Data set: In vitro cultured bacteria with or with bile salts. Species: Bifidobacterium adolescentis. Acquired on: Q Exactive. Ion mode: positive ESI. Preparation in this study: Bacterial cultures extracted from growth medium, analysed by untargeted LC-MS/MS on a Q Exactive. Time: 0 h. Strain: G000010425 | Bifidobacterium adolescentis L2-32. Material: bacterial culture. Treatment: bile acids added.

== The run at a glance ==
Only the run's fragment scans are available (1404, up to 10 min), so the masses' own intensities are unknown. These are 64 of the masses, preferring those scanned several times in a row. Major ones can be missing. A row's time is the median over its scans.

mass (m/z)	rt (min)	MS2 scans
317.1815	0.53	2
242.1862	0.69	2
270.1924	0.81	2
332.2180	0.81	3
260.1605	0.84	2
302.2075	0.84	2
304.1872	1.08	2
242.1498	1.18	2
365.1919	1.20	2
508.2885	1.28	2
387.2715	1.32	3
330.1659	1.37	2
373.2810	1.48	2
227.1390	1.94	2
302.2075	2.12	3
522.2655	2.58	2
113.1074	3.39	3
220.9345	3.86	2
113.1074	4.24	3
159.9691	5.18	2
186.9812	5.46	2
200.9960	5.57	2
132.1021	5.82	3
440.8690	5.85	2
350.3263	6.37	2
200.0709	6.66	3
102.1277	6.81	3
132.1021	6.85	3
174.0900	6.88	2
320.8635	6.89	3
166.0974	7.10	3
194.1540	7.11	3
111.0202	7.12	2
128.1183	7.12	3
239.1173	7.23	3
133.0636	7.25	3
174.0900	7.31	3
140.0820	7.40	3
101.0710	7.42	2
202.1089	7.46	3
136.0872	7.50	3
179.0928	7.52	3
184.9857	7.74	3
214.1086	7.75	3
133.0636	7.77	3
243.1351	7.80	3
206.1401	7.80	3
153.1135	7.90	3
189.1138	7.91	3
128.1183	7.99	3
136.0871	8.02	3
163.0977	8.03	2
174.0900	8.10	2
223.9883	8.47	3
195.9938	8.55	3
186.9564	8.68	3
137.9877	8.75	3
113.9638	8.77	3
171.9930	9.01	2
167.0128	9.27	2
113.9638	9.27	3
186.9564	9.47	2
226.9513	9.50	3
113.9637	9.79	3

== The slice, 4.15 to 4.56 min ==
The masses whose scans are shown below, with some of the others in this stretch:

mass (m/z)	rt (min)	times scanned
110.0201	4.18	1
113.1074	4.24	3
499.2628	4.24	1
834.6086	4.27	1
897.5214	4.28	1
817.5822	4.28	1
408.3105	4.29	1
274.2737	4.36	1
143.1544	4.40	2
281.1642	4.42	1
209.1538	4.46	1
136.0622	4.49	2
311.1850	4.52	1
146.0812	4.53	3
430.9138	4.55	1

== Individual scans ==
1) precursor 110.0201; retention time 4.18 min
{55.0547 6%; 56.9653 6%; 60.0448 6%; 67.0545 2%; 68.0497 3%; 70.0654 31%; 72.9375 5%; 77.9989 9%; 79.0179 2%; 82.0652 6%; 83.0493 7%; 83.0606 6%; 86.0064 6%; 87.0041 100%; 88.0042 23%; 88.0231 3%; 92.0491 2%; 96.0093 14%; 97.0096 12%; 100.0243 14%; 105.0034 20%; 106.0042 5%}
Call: Likely inorganic or metal-containing ion.

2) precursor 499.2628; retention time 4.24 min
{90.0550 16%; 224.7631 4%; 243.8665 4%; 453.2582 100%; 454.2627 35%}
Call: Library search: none. Formula: undetermined. Precursor loses CH2O2 to 453.2582. Small ions: 90.0550 C3H8NO2+.

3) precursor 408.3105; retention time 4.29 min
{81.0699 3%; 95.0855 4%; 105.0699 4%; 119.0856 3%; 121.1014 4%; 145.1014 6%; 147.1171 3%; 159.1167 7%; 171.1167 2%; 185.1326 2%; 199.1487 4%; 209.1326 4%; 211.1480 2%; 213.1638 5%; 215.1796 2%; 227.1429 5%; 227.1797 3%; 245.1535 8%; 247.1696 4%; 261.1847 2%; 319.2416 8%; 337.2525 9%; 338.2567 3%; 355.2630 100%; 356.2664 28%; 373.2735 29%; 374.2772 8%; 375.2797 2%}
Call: Tentatively 7alpha-hydroxy-3-oxo-5beta-cholan-24-oate, CC(CCC(=O)O)C1CCC2C3C(O)CC4CC(=O)CCC4(C)C3CCC12C or a related isomer (C24H38O4, [M+NH4]+). Class: Steroids and steroid derivatives.
Fragment ions: 95.0855 C7H11+; 105.0699 C8H9+; 145.1014 C11H13+; 159.1167 C12H15+; 213.1638 C16H21+; 319.2416 C24H31+; 337.2525 C24H33O+; 355.2630 C24H35O2+ loss of 2 H2O + NH3; 373.2735 C24H37O3+ loss of H2O + NH3

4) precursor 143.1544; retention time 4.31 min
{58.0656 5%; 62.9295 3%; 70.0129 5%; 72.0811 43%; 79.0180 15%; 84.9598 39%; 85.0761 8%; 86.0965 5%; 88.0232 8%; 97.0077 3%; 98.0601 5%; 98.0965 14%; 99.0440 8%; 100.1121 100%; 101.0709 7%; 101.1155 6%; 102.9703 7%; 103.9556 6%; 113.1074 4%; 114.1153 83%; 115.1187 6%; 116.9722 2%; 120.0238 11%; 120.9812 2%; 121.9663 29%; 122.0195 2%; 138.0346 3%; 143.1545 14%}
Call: C8H19N2+; most likely C8H18N2 as [M+H]+. No structure assigned.
Fragment ions: 58.0656 C3H8N+ loss of C5H11N; 72.0811 C4H10N+ loss of C4H9N; 85.0761 C4H9N2+ loss of C4H10; 86.0965 C5H12N+ loss of C3H7N; 98.0965 C6H12N+ loss of C2H7N; 100.1121 C6H14N+ loss of C2H5N; 113.1074 C6H13N2+ loss of C2H6; 143.1545 C8H19N2+ precursor

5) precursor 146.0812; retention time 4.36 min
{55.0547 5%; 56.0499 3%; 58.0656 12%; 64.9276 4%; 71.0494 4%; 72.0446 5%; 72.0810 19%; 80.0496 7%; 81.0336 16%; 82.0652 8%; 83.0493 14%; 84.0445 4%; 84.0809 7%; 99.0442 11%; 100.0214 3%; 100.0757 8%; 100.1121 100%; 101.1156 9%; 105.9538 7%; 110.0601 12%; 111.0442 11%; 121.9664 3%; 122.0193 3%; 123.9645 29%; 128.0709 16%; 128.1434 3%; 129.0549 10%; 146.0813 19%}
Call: Best ion formula, uncertain: C6H12NO3+.

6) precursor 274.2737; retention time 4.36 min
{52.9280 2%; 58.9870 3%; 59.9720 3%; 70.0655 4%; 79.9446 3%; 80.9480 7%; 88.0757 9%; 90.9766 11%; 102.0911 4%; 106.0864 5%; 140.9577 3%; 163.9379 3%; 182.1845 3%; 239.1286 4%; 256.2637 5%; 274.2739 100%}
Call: The ion is C16H36NO2+.

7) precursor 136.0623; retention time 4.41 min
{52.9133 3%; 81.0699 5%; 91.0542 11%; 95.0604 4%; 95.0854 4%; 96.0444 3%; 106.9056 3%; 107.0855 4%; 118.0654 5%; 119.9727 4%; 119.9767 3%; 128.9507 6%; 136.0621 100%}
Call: Best ion formula, uncertain: C5H6N5+.

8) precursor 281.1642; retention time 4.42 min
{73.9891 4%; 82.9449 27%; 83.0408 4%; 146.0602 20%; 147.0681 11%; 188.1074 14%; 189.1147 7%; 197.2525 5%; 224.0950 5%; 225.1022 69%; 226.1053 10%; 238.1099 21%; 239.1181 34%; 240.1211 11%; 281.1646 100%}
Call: Best ion formula, uncertain: C18H21N2O+.
Fragment ions: 146.0602 C9H8NO+ loss of C9H13N; 147.0681 C9H9NO+•; 188.1074 C12H14NO+ loss of C6H7N; 189.1147 C12H15NO+•; 225.1022 C14H13N2O+ loss of C4H8; 238.1099 C15H14N2O+•; 239.1181 C15H15N2O+ loss of C3H6; 281.1646 C18H21N2O+ precursor

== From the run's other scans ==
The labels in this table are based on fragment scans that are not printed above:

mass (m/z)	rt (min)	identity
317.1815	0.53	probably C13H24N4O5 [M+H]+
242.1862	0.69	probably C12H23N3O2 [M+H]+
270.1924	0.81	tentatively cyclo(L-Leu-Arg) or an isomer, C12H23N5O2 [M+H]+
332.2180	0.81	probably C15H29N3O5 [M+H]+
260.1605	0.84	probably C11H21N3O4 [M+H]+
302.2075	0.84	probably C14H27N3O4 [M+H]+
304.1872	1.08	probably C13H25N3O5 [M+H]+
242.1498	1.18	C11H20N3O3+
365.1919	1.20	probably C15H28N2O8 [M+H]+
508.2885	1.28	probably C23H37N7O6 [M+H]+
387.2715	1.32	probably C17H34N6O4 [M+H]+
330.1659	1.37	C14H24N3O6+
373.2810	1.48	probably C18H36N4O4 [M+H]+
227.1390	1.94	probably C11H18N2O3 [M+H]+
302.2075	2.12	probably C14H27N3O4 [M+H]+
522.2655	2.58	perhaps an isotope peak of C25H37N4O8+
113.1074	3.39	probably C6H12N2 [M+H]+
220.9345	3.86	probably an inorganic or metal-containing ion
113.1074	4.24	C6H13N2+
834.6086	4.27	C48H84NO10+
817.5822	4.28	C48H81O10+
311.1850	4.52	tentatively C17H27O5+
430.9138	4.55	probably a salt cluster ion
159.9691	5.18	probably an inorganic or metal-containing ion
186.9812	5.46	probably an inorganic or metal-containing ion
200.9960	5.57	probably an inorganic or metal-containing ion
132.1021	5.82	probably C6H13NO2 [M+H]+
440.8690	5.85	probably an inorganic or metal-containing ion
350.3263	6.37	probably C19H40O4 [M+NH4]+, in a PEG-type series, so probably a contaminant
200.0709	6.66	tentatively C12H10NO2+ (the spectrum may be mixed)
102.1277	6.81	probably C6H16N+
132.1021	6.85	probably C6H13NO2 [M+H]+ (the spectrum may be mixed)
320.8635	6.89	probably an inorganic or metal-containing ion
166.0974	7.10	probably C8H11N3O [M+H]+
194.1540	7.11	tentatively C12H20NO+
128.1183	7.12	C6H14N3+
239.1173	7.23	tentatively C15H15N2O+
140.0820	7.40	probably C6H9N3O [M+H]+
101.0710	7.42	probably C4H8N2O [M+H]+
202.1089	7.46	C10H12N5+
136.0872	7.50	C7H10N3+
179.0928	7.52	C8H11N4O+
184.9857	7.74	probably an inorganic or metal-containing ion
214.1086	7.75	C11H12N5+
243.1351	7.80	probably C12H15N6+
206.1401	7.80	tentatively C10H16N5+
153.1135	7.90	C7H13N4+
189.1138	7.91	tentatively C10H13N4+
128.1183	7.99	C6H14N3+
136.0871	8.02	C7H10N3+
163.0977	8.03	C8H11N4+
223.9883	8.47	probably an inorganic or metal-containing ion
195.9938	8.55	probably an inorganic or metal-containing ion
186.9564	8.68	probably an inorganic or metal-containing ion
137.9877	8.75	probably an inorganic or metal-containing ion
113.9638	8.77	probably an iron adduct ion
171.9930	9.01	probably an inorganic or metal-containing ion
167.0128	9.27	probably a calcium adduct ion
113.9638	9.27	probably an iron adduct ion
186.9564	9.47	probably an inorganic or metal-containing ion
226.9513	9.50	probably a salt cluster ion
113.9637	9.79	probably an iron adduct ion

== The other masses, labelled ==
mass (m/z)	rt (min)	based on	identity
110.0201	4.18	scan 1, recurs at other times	probably an inorganic or metal-containing ion (perhaps background, or a peak's tail)
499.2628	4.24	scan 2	no label
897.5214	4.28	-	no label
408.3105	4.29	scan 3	tentatively 7alpha-hydroxy-3-oxo-5beta-cholan-24-oate or an isomer, C24H38O4 [M+NH4]+
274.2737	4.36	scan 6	probably C16H36NO2+
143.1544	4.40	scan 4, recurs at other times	probably C8H18N2 [M+H]+ (perhaps background, or a peak's tail)
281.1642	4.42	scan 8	tentatively C18H21N2O+
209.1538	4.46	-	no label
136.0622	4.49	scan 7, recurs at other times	tentatively C5H6N5+ (perhaps background, or a peak's tail)
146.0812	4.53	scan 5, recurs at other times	tentatively C6H12NO3+ (perhaps background, or a peak's tail)
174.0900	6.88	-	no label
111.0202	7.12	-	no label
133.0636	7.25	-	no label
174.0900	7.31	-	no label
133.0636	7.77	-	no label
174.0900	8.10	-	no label